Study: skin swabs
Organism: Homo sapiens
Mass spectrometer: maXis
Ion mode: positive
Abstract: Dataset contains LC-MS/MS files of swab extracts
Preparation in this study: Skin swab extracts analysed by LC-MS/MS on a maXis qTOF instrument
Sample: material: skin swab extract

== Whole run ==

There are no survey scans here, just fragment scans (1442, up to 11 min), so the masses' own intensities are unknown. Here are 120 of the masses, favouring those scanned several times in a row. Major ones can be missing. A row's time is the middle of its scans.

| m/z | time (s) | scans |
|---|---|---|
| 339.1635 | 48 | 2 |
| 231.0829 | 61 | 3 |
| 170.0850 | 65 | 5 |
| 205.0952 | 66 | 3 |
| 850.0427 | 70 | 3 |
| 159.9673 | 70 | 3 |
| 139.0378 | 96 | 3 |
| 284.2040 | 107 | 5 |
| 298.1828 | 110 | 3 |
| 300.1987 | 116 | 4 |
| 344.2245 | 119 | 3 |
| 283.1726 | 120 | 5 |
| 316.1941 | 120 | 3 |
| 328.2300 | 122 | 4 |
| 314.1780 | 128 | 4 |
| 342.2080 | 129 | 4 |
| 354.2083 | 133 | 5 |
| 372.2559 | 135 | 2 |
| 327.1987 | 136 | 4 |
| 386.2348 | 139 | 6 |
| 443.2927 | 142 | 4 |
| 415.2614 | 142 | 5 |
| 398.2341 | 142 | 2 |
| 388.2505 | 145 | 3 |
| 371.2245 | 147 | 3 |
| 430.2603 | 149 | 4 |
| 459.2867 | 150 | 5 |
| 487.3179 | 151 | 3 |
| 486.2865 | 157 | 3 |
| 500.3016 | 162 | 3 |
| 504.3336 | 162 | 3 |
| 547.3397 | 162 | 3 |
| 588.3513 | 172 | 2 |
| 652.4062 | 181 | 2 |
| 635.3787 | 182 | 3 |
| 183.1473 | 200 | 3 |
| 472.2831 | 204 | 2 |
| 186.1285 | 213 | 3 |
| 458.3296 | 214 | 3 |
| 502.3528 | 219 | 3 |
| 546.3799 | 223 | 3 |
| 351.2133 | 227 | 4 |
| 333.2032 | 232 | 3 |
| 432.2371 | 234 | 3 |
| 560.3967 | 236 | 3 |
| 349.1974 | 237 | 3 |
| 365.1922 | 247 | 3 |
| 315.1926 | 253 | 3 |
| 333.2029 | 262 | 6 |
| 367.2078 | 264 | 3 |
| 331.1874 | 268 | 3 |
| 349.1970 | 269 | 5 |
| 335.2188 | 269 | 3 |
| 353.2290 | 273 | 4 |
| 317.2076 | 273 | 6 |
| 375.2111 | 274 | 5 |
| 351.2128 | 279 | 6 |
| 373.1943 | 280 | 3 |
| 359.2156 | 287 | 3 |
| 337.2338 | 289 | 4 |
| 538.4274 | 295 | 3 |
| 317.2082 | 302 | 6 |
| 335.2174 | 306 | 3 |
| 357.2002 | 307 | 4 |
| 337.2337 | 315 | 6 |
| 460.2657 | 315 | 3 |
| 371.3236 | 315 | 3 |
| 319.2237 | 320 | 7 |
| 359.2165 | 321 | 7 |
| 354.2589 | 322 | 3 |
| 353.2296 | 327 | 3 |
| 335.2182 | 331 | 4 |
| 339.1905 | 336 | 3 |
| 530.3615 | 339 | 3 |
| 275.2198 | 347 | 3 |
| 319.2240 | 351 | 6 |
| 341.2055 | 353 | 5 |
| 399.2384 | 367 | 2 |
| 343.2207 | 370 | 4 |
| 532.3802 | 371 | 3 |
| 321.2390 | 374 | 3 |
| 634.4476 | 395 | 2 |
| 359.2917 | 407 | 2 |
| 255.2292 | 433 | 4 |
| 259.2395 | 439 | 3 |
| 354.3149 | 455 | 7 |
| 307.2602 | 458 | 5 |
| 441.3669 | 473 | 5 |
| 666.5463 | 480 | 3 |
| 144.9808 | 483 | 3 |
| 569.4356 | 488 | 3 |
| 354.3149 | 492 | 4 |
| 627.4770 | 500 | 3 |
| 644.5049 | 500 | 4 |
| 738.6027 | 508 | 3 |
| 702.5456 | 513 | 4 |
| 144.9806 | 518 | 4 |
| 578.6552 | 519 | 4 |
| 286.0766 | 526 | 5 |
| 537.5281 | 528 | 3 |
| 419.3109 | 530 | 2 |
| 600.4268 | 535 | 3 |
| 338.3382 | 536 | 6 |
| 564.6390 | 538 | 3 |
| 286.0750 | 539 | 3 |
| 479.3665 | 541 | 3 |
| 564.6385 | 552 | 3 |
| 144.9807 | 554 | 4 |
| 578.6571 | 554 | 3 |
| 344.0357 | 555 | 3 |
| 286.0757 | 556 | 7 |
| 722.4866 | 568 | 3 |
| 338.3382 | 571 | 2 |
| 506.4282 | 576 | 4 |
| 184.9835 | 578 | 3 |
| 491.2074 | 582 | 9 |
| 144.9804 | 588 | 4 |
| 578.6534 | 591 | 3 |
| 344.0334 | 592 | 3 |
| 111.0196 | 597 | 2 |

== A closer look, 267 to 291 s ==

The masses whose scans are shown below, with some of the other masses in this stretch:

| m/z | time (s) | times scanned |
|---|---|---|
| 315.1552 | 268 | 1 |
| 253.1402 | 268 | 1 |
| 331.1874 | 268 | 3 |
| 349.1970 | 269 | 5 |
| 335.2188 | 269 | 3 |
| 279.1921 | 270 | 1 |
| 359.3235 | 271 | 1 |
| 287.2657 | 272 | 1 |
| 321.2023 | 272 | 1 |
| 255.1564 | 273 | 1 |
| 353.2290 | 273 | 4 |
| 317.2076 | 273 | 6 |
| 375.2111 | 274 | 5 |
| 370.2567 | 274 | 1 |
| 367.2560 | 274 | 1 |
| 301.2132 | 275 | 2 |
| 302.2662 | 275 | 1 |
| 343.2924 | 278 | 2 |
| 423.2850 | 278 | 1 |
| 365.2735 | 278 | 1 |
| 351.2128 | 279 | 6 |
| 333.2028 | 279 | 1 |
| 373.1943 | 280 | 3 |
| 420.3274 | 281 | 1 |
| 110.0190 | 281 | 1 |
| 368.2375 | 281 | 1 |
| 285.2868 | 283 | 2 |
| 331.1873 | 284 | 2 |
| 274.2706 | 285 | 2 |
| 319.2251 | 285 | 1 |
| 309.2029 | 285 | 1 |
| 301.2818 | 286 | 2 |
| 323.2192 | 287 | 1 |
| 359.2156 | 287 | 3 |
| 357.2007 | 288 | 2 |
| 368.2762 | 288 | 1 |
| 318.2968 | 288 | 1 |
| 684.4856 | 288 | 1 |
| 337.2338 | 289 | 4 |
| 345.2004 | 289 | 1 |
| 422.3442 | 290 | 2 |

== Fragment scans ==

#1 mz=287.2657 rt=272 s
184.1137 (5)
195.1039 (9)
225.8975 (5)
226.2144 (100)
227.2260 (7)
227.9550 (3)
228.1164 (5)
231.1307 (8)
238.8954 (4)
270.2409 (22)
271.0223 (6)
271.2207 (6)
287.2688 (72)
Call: Precursor loses NH3 to 270.2409. Best ion formula, uncertain: C16H35N2O2+. This scan alone may not settle the call.

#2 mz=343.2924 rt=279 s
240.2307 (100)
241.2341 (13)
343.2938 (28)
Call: Composition C19H39N2O3+; not identified further. Likely class: Carboxylic acids and derivatives.

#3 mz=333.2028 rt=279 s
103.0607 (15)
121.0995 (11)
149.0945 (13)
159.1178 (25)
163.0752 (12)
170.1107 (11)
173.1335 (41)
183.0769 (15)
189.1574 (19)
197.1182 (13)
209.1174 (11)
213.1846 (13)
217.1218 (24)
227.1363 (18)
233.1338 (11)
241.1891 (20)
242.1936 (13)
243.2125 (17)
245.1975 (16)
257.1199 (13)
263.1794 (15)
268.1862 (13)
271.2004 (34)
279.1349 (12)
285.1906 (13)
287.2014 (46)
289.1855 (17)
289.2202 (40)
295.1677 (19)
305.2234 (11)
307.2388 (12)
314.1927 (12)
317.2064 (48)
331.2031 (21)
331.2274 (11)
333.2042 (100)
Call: Composition C20H29O4+; not identified further. This scan alone may not settle the call. Some main peaks are unassigned, so the spectrum may be mixed.

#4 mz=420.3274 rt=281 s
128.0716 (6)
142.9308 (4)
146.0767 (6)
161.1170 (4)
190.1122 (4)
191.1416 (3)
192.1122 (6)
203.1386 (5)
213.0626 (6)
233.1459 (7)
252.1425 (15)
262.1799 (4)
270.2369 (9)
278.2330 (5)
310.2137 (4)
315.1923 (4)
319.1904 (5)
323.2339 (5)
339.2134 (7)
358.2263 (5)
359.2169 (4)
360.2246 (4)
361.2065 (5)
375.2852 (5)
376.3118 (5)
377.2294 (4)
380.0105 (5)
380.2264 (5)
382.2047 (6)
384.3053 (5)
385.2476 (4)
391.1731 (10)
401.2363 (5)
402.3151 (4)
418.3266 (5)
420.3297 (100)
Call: Precursor loses H2O to 402.3151, 2 H2O to 384.3053.

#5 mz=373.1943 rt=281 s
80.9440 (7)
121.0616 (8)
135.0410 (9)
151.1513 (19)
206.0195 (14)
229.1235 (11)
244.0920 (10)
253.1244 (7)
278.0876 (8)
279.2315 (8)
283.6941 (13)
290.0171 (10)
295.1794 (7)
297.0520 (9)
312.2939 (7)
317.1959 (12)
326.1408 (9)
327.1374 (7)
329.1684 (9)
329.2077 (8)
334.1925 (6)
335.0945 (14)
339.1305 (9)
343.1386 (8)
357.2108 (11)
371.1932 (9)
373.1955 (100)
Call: Best ion formula, uncertain: C20H30NaO5+. Another ion of the same compound would help confirm this.

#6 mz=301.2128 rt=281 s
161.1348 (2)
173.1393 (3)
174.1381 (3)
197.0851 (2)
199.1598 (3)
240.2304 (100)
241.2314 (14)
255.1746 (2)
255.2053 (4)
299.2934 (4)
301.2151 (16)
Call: Best ion formula, uncertain: C20H29O2+. This scan alone may not settle the call. Some main peaks are unassigned, so the spectrum may be mixed.

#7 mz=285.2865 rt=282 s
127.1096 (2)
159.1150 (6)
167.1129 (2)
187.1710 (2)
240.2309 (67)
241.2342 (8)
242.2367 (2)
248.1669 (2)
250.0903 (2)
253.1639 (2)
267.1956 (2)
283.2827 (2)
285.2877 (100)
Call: Precursor loses C2H7N to 240.2309. Likely formula C17H36N2O ([M+H]+, ion C17H37N2O+). This scan alone may not settle the call.
Possible structures for C17H36N2O [M+H]+ (probability):
  N-[3-(Dimethylamino)propyl]dodecanamide, CCCCCCCCCCCC(=O)NCCCN(C)C (0.11)
  N-[2-(dimethylamino)ethyl]tridecanamide, CCCCCCCCCCCCC(=O)NCCN(C)C (0.03)
  none of these (0.86)

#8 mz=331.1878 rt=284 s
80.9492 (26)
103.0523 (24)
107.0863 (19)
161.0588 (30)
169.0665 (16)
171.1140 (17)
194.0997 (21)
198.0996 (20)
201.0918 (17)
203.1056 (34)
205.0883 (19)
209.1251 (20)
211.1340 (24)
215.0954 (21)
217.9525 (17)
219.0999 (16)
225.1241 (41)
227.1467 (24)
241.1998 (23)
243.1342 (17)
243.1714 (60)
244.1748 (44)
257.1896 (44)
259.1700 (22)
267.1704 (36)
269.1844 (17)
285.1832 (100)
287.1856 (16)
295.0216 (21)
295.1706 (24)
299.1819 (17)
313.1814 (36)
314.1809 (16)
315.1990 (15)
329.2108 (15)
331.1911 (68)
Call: Precursor loses CH2O2 to 285.1832, CH2O2 + H2O to 267.1704, C2H2O3 to 257.1896. Fragments: 313.1814 C20H25O3+, 285.1832 C19H25O2+, 257.1896 C18H25O+, 243.1714 C17H23O+. Best ion formula, uncertain: C20H27O4+.

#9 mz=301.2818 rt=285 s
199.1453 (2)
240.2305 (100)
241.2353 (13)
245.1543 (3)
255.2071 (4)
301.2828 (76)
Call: Best ion formula, uncertain: C17H37N2O2+.
Possible structures for C17H36N2O2 [M+H]+ (probability):
  lauramidopropyl dimethylamine oxide, CCCCCCCCCCCC(=O)NCCC[N+](C)(C)[O-] (0.20)
  N-[2-(2-hydroxyethylamino)ethyl]tridecanamide, CCCCCCCCCCCCC(=O)NCCNCCO (0.05)
  N-[3-(2-hydroxyethylamino)propyl]dodecanamide, CCCCCCCCCCCC(=O)NCCCNCCO (0.04)
  none of these (0.71)

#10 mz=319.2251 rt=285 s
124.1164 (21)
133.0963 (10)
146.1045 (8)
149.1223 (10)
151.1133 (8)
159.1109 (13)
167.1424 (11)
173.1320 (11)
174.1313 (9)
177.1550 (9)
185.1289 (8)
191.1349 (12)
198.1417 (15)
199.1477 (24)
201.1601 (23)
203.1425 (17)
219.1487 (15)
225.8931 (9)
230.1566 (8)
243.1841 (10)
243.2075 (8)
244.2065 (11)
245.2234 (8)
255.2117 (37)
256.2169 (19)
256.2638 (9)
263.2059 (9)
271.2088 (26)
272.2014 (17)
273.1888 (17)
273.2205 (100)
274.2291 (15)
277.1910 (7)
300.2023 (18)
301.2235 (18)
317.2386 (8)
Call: Composition C20H31O3+; not identified further.
Possible structures for C20H30O3 [M+H]+ (probability):
  Isosteviol, CC12CCC3C(CCC4C(C)(C(=O)O)CCCC34C)(CC1=O)C2 (0.11)
  none of these (0.89)

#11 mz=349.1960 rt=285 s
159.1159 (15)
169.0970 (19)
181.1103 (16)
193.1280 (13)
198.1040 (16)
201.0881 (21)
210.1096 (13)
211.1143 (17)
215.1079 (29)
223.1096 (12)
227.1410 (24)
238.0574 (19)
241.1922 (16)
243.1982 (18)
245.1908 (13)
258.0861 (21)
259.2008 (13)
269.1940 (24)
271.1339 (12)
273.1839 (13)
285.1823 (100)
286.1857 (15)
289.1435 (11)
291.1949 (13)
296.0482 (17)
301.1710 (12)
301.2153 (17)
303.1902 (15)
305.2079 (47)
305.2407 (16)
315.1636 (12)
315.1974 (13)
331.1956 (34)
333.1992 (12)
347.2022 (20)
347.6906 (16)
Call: Precursor loses CO2 to 305.2079, CH2O2 to 303.1902, CH2O2 + H2O to 285.1823.

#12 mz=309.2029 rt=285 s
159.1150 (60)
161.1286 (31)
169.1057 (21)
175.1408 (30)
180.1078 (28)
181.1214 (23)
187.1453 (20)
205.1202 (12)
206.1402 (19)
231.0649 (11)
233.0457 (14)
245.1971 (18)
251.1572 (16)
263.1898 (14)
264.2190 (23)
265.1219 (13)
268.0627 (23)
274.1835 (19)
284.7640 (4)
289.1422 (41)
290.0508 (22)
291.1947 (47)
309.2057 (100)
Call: Precursor loses H2O to 291.1947. Best ion formula, uncertain: C18H29O4+. This scan alone may not settle the call. Some main peaks are unassigned, so the spectrum may be mixed.

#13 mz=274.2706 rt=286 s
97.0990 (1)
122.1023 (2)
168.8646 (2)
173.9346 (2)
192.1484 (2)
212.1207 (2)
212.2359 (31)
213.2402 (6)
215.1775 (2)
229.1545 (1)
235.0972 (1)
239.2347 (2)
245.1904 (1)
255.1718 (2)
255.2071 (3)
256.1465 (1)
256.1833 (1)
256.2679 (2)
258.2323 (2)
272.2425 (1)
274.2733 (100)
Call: Best ion formula, uncertain: C16H36NO2+. This scan alone may not settle the call.

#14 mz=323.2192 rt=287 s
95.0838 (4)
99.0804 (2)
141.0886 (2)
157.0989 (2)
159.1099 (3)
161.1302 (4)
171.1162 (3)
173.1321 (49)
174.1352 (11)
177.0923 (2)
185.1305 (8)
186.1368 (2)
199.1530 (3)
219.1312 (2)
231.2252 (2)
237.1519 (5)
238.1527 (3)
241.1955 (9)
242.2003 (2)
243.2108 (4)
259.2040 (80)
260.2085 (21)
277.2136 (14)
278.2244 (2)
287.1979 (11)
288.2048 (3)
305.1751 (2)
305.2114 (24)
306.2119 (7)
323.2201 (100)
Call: Precursor loses 2 H2O to 287.1979, CH2O2 to 277.2136, CH2O2 + H2O to 259.2040. Likely formula C19H30O4 ([M+H]+, ion C19H31O4+).

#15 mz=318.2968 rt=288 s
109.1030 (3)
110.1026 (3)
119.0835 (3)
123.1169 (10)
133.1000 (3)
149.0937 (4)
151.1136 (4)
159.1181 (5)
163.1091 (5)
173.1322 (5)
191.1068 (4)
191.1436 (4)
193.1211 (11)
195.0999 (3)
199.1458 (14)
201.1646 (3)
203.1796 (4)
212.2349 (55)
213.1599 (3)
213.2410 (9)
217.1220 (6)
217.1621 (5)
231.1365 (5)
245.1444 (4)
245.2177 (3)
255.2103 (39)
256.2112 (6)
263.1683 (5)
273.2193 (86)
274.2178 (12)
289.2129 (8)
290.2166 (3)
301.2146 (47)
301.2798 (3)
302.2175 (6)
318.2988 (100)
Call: Best ion formula, uncertain: C18H40NO3+. Some main peaks are unassigned, so the spectrum may be mixed.

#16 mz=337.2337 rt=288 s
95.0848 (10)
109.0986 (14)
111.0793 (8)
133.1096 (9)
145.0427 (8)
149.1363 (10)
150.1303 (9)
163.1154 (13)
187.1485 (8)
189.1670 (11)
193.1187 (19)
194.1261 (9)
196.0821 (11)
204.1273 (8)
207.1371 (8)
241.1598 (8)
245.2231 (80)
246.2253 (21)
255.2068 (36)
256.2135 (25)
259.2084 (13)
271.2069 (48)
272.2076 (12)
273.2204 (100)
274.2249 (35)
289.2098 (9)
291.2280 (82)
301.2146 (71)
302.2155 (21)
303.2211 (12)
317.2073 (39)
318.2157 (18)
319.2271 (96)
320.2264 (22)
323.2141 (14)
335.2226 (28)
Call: Precursor loses 2 H2O to 301.2146, CH2O2 to 291.2280, CH2O2 + H2O to 273.2204. Best ion formula, uncertain: C20H33O4+.

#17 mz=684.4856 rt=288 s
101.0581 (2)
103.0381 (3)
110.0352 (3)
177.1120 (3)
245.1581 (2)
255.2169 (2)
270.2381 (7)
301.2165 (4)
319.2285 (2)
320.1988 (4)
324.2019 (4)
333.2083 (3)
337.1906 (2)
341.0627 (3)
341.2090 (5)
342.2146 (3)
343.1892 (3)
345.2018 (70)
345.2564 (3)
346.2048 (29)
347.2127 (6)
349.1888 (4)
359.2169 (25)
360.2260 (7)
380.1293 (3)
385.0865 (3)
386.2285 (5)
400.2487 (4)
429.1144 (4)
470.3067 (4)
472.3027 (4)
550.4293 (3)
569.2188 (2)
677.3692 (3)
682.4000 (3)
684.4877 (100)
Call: Formula candidates: C41H66NO7+ 0.17.

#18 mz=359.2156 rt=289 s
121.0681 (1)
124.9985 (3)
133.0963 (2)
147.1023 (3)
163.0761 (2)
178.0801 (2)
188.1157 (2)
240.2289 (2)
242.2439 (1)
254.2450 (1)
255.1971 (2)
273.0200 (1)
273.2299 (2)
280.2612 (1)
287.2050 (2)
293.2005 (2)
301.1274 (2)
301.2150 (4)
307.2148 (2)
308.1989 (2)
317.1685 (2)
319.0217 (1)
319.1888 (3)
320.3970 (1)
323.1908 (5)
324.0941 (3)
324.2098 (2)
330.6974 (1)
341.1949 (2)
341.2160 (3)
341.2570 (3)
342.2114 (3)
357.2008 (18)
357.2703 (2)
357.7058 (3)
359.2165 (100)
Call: Precursor loses C3H6 to 317.1685. Best ion formula, uncertain: C20H32NaO4+. This scan alone may not settle the call.

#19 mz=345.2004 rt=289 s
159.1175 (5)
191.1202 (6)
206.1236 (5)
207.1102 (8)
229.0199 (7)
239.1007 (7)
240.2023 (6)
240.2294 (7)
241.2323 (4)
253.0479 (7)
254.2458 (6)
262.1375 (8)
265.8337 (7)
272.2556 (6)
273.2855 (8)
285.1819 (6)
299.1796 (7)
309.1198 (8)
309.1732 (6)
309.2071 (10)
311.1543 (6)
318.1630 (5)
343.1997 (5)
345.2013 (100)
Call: Elutes with scan 14, and together they fit one molecule, C19H30O4, as [M+H]+ there and [M+Na]+ here. So this ion is probably C19H30NaO4+.

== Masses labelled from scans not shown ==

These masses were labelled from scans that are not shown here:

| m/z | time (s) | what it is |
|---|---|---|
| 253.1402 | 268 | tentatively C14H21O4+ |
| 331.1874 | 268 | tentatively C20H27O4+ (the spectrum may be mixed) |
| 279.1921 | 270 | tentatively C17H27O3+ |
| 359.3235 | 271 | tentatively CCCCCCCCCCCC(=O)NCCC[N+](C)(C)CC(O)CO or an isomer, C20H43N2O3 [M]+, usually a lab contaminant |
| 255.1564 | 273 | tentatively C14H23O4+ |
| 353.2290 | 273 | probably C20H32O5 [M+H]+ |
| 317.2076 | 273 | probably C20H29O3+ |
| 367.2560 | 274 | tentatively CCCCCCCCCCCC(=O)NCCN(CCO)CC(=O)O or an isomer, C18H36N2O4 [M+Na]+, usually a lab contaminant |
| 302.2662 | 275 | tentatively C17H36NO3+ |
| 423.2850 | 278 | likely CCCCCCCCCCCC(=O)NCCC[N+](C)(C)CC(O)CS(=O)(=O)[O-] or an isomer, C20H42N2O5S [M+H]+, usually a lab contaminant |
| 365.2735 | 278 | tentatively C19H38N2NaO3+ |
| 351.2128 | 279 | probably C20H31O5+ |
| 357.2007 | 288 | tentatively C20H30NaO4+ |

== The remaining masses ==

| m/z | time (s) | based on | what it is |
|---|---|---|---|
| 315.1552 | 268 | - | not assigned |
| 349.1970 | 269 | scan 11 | not assigned |
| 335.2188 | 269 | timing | probably [M+H-H2O]+ of the molecule that gives 353.2290 (C20H32O5) |
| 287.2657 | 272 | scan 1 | tentatively C16H35N2O2+ |
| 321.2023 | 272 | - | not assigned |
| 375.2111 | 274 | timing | probably [M+Na]+ of the molecule that gives 353.2290 (C20H32O5) |
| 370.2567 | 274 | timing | probably [M+NH4]+ of the molecule that gives 353.2290 (C20H32O5) |
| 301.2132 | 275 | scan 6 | tentatively C20H29O2+ (the spectrum may be mixed) |
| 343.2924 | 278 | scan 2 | C19H39N2O3+ |
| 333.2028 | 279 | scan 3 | probably C20H29O4+ (the spectrum may be mixed) |
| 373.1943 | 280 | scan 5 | tentatively C20H30NaO5+ |
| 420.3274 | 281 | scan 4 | not assigned |
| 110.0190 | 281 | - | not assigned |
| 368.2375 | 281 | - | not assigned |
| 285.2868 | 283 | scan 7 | probably C17H36N2O [M+H]+ |
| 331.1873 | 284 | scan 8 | tentatively C20H27O4+ |
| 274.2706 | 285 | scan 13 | tentatively C16H36NO2+, in a PEG-type series, so probably a contaminant |
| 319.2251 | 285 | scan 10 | C20H31O3+ |
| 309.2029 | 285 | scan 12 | tentatively C18H29O4+ (the spectrum may be mixed) |
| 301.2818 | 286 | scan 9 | tentatively C17H37N2O2+ |
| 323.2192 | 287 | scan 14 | probably C19H30O4 [M+H]+ |
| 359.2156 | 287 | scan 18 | tentatively C20H32NaO4+ |
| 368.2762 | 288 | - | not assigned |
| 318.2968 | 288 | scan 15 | tentatively C18H40NO3+ (the spectrum may be mixed), in a PEG-type series, so probably a contaminant |
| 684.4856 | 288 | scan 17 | not assigned |
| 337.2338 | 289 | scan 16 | tentatively C20H33O4+ |
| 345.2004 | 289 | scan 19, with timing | probably [M+Na]+ of the molecule that gives 323.2192 (C19H30O4) |
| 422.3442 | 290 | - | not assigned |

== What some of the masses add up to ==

- At 273 s, 4 masses probably come from one molecule, C20H32O5: 353.2290 [M+H]+, 375.2111 [M+Na]+, 370.2567 [M+NH4]+ and 335.2188 [M+H-H2O]+.
- At 287 s, 2 masses probably come from one molecule, C19H30O4: 323.2192 [M+H]+ and 345.2004 [M+Na]+.